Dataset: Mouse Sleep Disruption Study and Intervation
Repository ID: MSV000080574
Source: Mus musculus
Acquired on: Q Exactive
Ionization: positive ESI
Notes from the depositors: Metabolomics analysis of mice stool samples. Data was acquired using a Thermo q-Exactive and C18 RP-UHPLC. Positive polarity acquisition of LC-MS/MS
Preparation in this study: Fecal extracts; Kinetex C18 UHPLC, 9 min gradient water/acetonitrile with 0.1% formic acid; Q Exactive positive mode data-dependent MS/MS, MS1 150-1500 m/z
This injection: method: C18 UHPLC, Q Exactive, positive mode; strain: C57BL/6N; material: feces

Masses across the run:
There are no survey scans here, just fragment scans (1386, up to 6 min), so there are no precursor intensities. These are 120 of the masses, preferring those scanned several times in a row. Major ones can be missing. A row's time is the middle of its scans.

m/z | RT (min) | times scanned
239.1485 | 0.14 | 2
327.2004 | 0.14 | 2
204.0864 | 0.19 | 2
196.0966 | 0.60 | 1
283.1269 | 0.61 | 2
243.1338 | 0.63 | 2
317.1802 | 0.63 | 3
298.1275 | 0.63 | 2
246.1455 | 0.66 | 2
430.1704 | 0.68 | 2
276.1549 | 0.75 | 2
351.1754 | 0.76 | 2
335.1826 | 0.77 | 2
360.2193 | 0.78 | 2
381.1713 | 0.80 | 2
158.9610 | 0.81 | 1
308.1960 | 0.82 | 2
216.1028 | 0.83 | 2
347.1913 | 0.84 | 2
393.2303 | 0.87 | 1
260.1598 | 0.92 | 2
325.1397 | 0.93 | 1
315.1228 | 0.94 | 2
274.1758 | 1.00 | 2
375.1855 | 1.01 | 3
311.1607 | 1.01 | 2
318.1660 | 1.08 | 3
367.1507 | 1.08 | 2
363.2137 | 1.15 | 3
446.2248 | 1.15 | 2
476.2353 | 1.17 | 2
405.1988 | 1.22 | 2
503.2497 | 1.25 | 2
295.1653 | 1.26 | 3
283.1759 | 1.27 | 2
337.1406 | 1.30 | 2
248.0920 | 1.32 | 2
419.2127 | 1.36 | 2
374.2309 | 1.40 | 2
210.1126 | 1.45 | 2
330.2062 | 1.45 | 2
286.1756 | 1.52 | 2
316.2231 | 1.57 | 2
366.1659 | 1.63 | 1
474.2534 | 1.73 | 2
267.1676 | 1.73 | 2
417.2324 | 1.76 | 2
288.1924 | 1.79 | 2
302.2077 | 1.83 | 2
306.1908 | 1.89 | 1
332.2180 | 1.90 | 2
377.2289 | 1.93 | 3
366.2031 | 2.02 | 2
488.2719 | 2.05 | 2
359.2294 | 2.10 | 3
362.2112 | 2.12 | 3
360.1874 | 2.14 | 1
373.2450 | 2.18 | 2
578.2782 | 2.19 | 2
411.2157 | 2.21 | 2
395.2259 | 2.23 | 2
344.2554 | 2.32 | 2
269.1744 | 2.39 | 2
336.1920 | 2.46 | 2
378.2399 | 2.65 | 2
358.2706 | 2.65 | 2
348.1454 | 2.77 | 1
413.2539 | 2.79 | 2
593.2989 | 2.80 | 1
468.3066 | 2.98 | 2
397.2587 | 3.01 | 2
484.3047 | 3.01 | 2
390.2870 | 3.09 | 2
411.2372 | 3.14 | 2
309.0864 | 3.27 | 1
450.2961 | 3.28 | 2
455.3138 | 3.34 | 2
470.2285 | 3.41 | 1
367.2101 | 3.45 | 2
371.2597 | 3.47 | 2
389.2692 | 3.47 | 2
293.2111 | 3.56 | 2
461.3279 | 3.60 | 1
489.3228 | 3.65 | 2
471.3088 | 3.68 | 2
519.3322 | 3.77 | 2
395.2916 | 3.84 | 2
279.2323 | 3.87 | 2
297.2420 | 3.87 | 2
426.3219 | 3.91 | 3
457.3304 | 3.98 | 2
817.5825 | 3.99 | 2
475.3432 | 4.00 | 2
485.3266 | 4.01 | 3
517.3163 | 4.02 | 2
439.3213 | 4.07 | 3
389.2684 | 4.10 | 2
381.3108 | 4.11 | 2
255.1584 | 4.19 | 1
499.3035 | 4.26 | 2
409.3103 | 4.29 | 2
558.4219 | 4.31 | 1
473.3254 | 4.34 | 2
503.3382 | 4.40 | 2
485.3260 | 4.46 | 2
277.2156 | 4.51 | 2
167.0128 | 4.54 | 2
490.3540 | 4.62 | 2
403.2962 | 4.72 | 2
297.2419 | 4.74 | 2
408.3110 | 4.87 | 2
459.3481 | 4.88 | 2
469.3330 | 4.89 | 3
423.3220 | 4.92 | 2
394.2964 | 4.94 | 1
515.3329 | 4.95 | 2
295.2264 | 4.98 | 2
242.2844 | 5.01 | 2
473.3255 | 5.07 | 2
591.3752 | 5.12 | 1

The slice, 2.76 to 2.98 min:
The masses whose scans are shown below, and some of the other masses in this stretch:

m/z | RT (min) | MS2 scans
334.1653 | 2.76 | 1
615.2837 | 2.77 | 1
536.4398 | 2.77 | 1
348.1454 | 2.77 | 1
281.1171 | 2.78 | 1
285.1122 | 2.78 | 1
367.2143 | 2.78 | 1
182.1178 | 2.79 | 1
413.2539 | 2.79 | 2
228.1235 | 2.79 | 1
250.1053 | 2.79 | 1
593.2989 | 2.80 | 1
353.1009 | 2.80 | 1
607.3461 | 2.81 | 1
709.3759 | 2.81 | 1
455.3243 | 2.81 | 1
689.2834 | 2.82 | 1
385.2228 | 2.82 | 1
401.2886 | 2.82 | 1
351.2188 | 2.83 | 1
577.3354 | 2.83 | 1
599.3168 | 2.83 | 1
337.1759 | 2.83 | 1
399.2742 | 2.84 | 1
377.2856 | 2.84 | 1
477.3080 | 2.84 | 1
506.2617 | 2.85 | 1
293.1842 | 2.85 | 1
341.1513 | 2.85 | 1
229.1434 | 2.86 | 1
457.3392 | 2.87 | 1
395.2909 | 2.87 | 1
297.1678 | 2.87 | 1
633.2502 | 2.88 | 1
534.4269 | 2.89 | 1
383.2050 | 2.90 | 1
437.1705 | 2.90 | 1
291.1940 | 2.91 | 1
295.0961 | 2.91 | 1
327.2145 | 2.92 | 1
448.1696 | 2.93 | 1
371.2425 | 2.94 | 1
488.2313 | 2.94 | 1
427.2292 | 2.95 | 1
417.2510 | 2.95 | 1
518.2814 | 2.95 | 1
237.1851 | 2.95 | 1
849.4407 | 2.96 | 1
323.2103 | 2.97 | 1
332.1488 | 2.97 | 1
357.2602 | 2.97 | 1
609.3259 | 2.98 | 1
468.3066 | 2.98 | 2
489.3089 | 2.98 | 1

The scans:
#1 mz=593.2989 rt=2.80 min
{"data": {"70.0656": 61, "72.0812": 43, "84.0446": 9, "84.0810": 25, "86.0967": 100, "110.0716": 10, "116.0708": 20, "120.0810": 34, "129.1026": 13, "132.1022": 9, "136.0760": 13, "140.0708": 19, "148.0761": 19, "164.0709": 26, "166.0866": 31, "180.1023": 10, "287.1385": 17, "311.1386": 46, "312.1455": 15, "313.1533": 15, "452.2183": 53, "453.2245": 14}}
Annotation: C32H41N4O7+; most likely C32H40N4O7 as [M+H]+. No structure assigned. This scan alone may not settle the call. Confidence 0.80.

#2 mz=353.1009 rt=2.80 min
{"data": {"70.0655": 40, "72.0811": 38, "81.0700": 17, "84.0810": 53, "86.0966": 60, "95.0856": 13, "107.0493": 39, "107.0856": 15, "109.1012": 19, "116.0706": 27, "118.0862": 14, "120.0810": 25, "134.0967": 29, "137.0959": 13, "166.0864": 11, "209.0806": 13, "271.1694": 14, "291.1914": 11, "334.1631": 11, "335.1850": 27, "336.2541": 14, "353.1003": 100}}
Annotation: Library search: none. Tentative formulas, best first: C12H21N2O8S+ 0.19. Small ions: 134.0967 C9H12N+, 86.0966 C5H12N+, 84.0810 C5H10N+, 72.0811 C4H10N+, 70.0655 C4H8N+. Commonly read as 86.0966 (leucine or isoleucine immonium), 84.0810 (lysine or pipecolate immonium), 70.0655 (proline immonium), though other structures fit.

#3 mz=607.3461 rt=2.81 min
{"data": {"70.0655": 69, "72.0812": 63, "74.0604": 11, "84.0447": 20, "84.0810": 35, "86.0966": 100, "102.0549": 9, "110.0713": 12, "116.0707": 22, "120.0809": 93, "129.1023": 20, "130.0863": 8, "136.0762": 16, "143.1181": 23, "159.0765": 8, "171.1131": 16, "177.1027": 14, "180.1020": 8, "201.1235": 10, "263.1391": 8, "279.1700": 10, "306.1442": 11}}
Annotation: Tentative composition C32H48N4NaO6+. Another ion of the same compound would help confirm this. Confidence 0.72.

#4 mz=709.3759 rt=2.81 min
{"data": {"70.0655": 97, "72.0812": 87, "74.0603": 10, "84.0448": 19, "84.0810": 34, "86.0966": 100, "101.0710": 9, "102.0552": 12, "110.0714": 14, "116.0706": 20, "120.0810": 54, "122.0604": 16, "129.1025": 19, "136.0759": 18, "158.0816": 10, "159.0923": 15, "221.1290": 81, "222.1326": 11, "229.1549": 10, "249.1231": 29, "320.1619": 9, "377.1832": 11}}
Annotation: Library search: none. No confident formula. Small ions: 116.0706 C5H10NO2+, 86.0966 C5H12N+, 84.0810 C5H10N+, 72.0812 C4H10N+, 70.0655 C4H8N+. Commonly read as 86.0966 (leucine or isoleucine immonium), 84.0810 (lysine or pipecolate immonium), 70.0655 (proline immonium), though other structures fit.

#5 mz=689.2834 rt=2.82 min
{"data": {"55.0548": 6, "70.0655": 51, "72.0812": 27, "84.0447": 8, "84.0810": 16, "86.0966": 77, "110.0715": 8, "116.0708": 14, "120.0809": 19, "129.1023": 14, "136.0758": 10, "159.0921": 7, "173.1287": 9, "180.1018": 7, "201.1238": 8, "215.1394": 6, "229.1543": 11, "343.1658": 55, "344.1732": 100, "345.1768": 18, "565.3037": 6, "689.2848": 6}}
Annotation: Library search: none. No confident formula. Small ions: 116.0708 C5H10NO2+, 86.0966 C5H12N+, 84.0810 C5H10N+, 72.0812 C4H10N+, 70.0655 C4H8N+. Commonly read as 86.0966 (leucine or isoleucine immonium), 84.0810 (lysine or pipecolate immonium), 70.0655 (proline immonium), though other structures fit.

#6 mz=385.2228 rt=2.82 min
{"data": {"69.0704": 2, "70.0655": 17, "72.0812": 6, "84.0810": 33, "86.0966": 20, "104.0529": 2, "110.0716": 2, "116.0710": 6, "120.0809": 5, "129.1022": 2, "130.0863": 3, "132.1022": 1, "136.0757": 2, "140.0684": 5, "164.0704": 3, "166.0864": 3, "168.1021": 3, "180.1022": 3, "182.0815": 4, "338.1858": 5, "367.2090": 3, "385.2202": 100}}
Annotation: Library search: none. Tentative formulas, best first: C21H29N4O3+ 0.67. If right, neutral C21H28N4O3, [M+H]+. Small ions: 116.0710 C5H10NO2+, 86.0966 C5H12N+, 84.0810 C5H10N+, 72.0812 C4H10N+, 70.0655 C4H8N+. Commonly read as 86.0966 (leucine or isoleucine immonium), 84.0810 (lysine or pipecolate immonium), 70.0655 (proline immonium), though other structures fit.

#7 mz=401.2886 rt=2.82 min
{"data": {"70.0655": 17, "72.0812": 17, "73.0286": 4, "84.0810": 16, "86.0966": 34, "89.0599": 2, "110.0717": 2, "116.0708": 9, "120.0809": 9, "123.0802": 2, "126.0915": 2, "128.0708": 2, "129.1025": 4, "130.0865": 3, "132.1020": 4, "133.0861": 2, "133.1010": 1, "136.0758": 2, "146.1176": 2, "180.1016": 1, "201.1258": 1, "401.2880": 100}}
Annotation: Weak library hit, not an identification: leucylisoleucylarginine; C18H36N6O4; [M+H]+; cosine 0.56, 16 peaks. No confident formula. Small ions: 116.0708 C5H10NO2+, 86.0966 C5H12N+, 84.0810 C5H10N+, 72.0812 C4H10N+, 70.0655 C4H8N+. Commonly read as 86.0966 (leucine or isoleucine immonium), 84.0810 (lysine or pipecolate immonium), 70.0655 (proline immonium), though other structures fit.

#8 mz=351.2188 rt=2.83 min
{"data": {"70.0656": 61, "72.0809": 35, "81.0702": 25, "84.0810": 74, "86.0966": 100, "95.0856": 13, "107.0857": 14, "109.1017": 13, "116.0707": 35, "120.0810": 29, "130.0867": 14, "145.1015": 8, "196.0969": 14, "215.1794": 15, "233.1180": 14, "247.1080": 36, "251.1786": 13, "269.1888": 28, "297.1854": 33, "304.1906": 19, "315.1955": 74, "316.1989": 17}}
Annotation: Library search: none. No confident formula. Small ions: 116.0707 C5H10NO2+, 86.0966 C5H12N+, 84.0810 C5H10N+, 72.0809 C4H10N+, 70.0656 C4H8N+. Commonly read as 86.0966 (leucine or isoleucine immonium), 84.0810 (lysine or pipecolate immonium), 70.0656 (proline immonium), though other structures fit.

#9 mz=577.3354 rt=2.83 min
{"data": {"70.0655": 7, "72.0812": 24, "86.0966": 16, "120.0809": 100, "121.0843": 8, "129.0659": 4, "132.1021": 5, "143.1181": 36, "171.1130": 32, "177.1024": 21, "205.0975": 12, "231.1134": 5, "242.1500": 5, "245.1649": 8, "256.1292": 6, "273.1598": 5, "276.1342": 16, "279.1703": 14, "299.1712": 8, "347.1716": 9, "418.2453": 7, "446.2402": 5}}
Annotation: Assigned ions: 171.1130 C8H15N2O2+, 143.1181 C7H15N2O+. C28H45N6O7+; most likely C28H44N6O7 as [M+H]+. No structure assigned. Confidence 0.88.

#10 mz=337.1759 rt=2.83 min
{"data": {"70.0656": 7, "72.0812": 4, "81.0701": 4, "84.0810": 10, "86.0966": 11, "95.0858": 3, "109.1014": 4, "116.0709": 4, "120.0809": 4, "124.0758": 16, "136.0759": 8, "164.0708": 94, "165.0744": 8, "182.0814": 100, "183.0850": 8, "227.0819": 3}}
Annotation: C17H25N2O5+; most likely C17H24N2O5 as [M+H]+. No structure assigned. This scan alone may not settle the call. Confidence 0.79.

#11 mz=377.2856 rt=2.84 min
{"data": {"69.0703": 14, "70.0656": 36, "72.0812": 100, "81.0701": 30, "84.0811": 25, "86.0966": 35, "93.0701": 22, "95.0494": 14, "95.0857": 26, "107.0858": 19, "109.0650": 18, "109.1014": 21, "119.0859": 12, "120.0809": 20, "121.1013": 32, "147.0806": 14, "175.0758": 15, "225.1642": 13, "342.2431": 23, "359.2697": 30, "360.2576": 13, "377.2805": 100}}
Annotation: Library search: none. Tentative formulas, best first: C19H41N2O3S+ 0.28. Small ions: 121.1013 C9H13+, 86.0966 C5H12N+, 81.0701 C6H9+, 72.0812 C4H10N+, 70.0656 C4H8N+. Commonly read as 86.0966 (leucine or isoleucine immonium), 70.0656 (proline immonium), though other structures fit.

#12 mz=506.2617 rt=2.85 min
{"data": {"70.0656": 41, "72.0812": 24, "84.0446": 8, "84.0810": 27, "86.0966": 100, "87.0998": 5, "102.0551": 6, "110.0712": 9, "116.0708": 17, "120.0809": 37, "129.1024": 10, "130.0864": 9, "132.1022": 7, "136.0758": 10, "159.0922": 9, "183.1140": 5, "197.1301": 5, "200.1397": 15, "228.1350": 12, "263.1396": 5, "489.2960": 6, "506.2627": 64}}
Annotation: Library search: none. No confident formula. Small ions: 116.0708 C5H10NO2+, 86.0966 C5H12N+, 84.0810 C5H10N+, 72.0812 C4H10N+, 70.0656 C4H8N+. Commonly read as 86.0966 (leucine or isoleucine immonium), 84.0810 (lysine or pipecolate immonium), 70.0656 (proline immonium), though other structures fit.

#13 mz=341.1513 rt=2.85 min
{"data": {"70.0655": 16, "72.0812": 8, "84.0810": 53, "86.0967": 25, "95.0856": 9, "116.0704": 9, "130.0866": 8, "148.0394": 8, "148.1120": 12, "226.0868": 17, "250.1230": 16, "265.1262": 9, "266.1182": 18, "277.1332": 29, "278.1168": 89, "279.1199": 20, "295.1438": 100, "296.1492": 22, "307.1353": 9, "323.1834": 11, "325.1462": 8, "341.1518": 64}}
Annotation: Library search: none. Tentative formulas, best first: C19H21N2O4+ 0.42. Mass differences fit C2H5NO2 to 266.1182. Small ions: 148.1120 C10H14N+, 95.0856 C7H11+, 86.0967 C5H12N+, 84.0810 C5H10N+, 70.0655 C4H8N+. Commonly read as 86.0967 (leucine or isoleucine immonium), 84.0810 (lysine or pipecolate immonium), 70.0655 (proline immonium), though other structures fit.

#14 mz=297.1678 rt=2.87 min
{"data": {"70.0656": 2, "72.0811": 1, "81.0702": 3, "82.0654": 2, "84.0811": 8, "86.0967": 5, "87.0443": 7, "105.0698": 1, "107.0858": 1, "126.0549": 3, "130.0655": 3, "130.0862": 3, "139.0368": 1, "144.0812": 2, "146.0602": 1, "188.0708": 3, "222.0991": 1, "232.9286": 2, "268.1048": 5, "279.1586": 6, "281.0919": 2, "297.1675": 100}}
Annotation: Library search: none. No confident formula. Mass differences fit H2O to 279.1586. Small ions: 130.0655 C9H8N+, 87.0443 C4H7O2+, 86.0967 C5H12N+, 84.0811 C5H10N+, 81.0702 C6H9+. Commonly read as 130.0655 (indole methylene), 86.0967 (leucine or isoleucine immonium), 84.0811 (lysine or pipecolate immonium), though other structures fit.

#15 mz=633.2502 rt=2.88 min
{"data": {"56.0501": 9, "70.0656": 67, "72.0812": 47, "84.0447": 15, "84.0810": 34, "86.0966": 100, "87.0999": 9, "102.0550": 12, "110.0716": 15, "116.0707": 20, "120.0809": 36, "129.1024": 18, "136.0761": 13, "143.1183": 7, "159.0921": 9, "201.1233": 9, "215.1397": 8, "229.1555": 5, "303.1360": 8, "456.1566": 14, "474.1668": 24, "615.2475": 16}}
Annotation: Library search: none. No confident formula. Small ions: 116.0707 C5H10NO2+, 86.0966 C5H12N+, 84.0810 C5H10N+, 72.0812 C4H10N+, 70.0656 C4H8N+. Commonly read as 86.0966 (leucine or isoleucine immonium), 84.0810 (lysine or pipecolate immonium), 70.0656 (proline immonium), though other structures fit.

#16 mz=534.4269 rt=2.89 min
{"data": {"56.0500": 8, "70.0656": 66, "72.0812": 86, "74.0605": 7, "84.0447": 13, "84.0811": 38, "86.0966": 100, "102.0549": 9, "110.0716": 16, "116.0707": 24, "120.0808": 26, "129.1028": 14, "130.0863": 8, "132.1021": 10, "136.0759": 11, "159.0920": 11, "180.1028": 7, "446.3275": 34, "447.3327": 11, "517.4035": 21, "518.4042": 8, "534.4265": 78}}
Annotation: Ion formula C31H56N3O4+; adduct and structure open. Confidence 0.99. Class: Steroids and steroid derivatives.

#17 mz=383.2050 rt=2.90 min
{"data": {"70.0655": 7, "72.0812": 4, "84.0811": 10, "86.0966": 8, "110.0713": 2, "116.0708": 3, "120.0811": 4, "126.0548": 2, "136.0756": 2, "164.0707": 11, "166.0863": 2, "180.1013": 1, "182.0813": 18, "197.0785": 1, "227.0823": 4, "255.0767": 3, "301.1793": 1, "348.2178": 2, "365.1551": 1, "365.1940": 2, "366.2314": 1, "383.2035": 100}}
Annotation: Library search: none. No confident formula. Small ions: 116.0708 C5H10NO2+, 86.0966 C5H12N+, 84.0811 C5H10N+, 72.0812 C4H10N+, 70.0655 C4H8N+. Commonly read as 86.0966 (leucine or isoleucine immonium), 84.0811 (lysine or pipecolate immonium), 70.0655 (proline immonium), though other structures fit.

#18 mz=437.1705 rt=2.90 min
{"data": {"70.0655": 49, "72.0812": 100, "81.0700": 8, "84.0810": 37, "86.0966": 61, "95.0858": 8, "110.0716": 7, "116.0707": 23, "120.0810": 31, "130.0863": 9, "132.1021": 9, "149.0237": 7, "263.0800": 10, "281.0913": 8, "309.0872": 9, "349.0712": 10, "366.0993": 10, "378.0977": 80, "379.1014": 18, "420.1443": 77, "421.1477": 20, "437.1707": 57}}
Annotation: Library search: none. Tentative formulas, best first: C24H25N2O6+ 0.60; C16H29N4O8S+ 0.31. Mass differences fit NH3 to 420.1443, C3H9N to 378.0977. Small ions: 116.0707 C5H10NO2+, 86.0966 C5H12N+, 84.0810 C5H10N+, 72.0812 C4H10N+, 70.0655 C4H8N+. Commonly read as 86.0966 (leucine or isoleucine immonium), 84.0810 (lysine or pipecolate immonium), 70.0655 (proline immonium), though other structures fit.

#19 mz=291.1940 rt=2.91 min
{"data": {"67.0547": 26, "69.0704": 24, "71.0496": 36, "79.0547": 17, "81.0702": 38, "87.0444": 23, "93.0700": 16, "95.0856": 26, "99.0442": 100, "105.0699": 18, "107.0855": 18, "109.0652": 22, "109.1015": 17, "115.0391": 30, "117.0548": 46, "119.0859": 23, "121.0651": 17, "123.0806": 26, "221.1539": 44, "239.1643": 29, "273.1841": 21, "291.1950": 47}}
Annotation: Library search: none. No confident formula. Mass differences fit H2O to 273.1841. Small ions: 117.0548 C5H9O3+, 115.0391 C5H7O3+, 95.0856 C7H11+, 81.0702 C6H9+, 71.0496 C4H7O+.

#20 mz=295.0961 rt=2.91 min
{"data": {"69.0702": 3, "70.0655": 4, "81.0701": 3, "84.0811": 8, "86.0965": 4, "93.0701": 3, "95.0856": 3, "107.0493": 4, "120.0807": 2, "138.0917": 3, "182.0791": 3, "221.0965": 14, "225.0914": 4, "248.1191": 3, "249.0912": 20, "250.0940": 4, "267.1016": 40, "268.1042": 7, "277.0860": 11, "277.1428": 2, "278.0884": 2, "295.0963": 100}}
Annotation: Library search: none. Tentative formulas, best first: C10H19N2O6S+ 0.54. If right, neutral C10H18N2O6S, [M+H]+. Mass differences fit H2O to 277.0860, CO to 267.1016, CH2O2 to 249.0912, C2H2O3 to 221.0965. Small ions: 95.0856 C7H11+, 86.0965 C5H12N+, 84.0811 C5H10N+, 70.0655 C4H8N+, 69.0702 C5H9+. Commonly read as 84.0811 (lysine or pipecolate immonium), though other structures fit.

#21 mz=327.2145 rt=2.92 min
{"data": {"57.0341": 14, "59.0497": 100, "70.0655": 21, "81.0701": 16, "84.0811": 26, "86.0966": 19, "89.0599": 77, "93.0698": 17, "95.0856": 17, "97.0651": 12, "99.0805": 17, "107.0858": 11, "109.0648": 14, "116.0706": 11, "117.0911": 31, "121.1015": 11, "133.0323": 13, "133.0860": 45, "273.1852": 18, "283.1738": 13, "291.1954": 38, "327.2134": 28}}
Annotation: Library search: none. No confident formula. Small ions: 89.0599 C4H9O2+, 86.0966 C5H12N+, 84.0811 C5H10N+, 70.0655 C4H8N+, 59.0497 C3H7O+. Commonly read as 89.0599 (polyethylene glycol unit), 86.0966 (leucine or isoleucine immonium), 84.0811 (lysine or pipecolate immonium), though other structures fit.

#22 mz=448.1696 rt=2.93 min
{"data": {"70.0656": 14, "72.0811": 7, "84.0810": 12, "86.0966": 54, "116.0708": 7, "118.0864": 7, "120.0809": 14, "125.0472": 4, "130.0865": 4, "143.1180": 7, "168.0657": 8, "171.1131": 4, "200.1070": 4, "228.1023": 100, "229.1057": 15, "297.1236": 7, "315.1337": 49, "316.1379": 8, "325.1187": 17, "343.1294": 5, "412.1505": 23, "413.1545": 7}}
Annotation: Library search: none. Tentative formulas, best first: C21H26N3O8+ 0.11. Mass differences fit 2 H2O to 412.1505. Small ions: 116.0708 C5H10NO2+, 86.0966 C5H12N+, 84.0810 C5H10N+, 72.0811 C4H10N+, 70.0656 C4H8N+. Commonly read as 86.0966 (leucine or isoleucine immonium), though other structures fit.

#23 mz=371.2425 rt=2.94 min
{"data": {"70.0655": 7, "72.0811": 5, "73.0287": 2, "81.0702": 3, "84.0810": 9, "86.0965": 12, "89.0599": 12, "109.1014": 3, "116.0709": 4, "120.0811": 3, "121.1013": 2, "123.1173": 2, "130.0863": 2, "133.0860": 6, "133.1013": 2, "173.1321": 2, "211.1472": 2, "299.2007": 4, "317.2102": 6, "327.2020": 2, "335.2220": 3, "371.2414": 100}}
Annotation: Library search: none. No confident formula. Mass differences fit 2 H2O to 335.2220, 3 H2O to 317.2102. Small ions: 89.0599 C4H9O2+, 86.0965 C5H12N+, 84.0810 C5H10N+, 72.0811 C4H10N+, 70.0655 C4H8N+. Commonly read as 89.0599 (polyethylene glycol unit), 86.0965 (leucine or isoleucine immonium), 84.0810 (lysine or pipecolate immonium), though other structures fit.

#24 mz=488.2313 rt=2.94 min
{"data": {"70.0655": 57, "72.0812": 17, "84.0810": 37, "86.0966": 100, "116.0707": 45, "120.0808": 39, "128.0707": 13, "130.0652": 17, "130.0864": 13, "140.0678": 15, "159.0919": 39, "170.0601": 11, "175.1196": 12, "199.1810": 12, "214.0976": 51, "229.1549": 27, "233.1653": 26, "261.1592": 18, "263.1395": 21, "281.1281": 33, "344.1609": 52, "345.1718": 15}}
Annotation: Peaks explained: 344.1609 C18H22N3O4+, 214.0976 C12H12N3O+, 159.0919 C10H11N2+, 116.0707 C5H10NO2+, 86.0966 C5H12N+, 70.0655 C4H8N+. [M+H]+ of C27H29N5O4; probably NC(Cc1c[nH]c2ccccc12)C(=O)NC(Cc1c[nH]c2ccccc12)C(=O)N1CCCC1C(=O)O or a near isomer. Confidence 0.72.

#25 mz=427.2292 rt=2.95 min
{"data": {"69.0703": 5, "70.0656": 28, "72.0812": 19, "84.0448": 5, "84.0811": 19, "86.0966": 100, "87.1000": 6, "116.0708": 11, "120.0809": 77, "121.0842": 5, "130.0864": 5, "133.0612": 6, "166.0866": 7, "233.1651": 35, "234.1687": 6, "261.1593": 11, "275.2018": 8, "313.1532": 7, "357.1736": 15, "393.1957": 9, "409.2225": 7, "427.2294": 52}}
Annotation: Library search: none. No confident formula. Small ions: 116.0708 C5H10NO2+, 86.0966 C5H12N+, 84.0811 C5H10N+, 72.0812 C4H10N+, 70.0656 C4H8N+. Commonly read as 86.0966 (leucine or isoleucine immonium), 84.0811 (lysine or pipecolate immonium), 70.0656 (proline immonium), though other structures fit.

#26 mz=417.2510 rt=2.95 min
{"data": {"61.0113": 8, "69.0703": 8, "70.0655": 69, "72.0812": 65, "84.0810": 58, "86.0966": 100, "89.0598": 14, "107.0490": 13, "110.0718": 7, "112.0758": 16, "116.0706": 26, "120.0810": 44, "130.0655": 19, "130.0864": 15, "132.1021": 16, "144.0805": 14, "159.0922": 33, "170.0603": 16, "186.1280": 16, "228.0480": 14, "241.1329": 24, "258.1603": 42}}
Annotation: Tentatively CCC(C)C(NC(=O)C(NC(=O)C(N)Cc1c[nH]c2ccccc12)C(C)C)C(=O)O or a related isomer (C22H32N4O4, [M+H]+). This scan alone may not settle the call. Confidence 0.52.
Structure candidates for C22H32N4O4 [M+H]+, most likely first:
CCC(C)C(NC(=O)C(NC(=O)C(N)Cc1c[nH]c2ccccc12)C(C)C)C(=O)O (0.33)
CC(C)CC(NC(=O)C(NC(=O)C(N)Cc1c[nH]c2ccccc12)C(C)C)C(=O)O (0.15)
not listed (0.52)

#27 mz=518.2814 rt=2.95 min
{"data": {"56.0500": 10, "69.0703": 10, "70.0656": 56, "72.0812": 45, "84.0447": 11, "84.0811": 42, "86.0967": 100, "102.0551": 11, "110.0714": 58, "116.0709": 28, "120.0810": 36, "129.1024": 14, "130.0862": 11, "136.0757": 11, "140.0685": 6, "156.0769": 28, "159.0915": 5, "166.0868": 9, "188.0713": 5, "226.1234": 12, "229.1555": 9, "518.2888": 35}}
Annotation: Tentative composition C22H40N5O9+. The call may need more than this one scan. Confidence 0.55.

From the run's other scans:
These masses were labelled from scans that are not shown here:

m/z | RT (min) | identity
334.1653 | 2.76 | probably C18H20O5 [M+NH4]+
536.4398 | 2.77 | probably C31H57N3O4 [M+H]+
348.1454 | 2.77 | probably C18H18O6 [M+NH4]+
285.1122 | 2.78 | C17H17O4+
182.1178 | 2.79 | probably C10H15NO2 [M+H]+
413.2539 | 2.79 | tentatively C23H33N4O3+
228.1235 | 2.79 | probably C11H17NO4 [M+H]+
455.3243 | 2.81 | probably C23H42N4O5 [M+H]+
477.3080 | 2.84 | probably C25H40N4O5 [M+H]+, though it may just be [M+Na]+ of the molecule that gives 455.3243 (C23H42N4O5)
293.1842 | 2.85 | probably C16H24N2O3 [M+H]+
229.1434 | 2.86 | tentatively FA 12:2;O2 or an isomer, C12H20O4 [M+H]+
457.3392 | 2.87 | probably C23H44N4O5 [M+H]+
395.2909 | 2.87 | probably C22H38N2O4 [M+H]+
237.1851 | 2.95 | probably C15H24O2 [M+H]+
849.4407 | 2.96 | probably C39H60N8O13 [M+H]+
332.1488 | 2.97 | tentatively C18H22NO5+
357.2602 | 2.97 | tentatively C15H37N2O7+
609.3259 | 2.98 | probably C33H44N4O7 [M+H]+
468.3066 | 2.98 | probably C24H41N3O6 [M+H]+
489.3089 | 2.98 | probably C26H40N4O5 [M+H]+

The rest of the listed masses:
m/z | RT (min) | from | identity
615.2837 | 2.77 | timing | probably [M+Na]+ of the molecule that gives 593.2989 (C32H40N4O7)
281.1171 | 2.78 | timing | probably [M+H-2H2O]+ of the molecule that gives 334.1653 (C18H20O5)
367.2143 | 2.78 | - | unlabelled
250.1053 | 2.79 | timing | probably [M+Na]+ of the molecule that gives 228.1235 (C11H17NO4)
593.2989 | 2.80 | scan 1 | probably C32H40N4O7 [M+H]+
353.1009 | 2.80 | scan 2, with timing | probably [M+Na]+ of the molecule that gives 348.1454 (C18H18O6)
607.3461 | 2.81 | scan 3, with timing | probably [2M+Na]+ of the molecule that gives 293.1842 (C16H24N2O3)
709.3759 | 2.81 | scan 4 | unlabelled
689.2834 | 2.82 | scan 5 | unlabelled
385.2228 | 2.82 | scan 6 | unlabelled
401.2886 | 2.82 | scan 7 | unlabelled
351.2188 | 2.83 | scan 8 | unlabelled
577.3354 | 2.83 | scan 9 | probably C28H44N6O7 [M+H]+
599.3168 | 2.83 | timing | probably [M+Na]+ of the molecule that gives 577.3354 (C28H44N6O7)
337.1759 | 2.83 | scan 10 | probably C17H24N2O5 [M+H]+
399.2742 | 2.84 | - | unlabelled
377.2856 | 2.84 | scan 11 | unlabelled
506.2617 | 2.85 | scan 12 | unlabelled
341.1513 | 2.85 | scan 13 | unlabelled
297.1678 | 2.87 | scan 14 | unlabelled
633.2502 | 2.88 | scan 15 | unlabelled
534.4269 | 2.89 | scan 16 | C31H56N3O4+
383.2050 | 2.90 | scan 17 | unlabelled
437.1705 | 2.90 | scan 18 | unlabelled
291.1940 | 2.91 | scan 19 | unlabelled
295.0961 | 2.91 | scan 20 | unlabelled
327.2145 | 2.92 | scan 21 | unlabelled
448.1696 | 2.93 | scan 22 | unlabelled
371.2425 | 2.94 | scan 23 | unlabelled
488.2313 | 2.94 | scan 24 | likely NC(Cc1c[nH]c2ccccc12)C(=O)NC(Cc1c[nH]c2ccccc12)C(=O)N1CCCC1C(=O)O or an isomer, C27H29N5O4 [M+H]+
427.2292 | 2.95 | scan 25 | unlabelled
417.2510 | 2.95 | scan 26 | tentatively CCC(C)C(NC(=O)C(NC(=O)C(N)Cc1c[nH]c2ccccc12)C(C)C)C(=O)O or an isomer, C22H32N4O4 [M+H]+
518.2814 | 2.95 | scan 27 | tentatively C22H40N5O9+
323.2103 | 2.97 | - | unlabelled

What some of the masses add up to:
- At 2.76 min, 2 masses probably come from one molecule, C18H20O5: 334.1653 [M+NH4]+ and 281.1171 [M+H-2H2O]+.
- At 2.77 min, 2 masses probably come from one molecule, C18H18O6: 348.1454 [M+NH4]+ and 353.1009 [M+Na]+.
- At 2.79 min, 2 masses probably come from one molecule, C11H17NO4: 228.1235 [M+H]+ and 250.1053 [M+Na]+.
- At 2.80 min, 2 masses probably come from one molecule, C32H40N4O7: 593.2989 [M+H]+ and 615.2837 [M+Na]+.
- At 2.83 min, 2 masses probably come from one molecule, C28H44N6O7: 577.3354 [M+H]+ and 599.3168 [M+Na]+.
- At 2.85 min, 2 masses probably come from one molecule, C16H24N2O3: 293.1842 [M+H]+ and 607.3461 [2M+Na]+.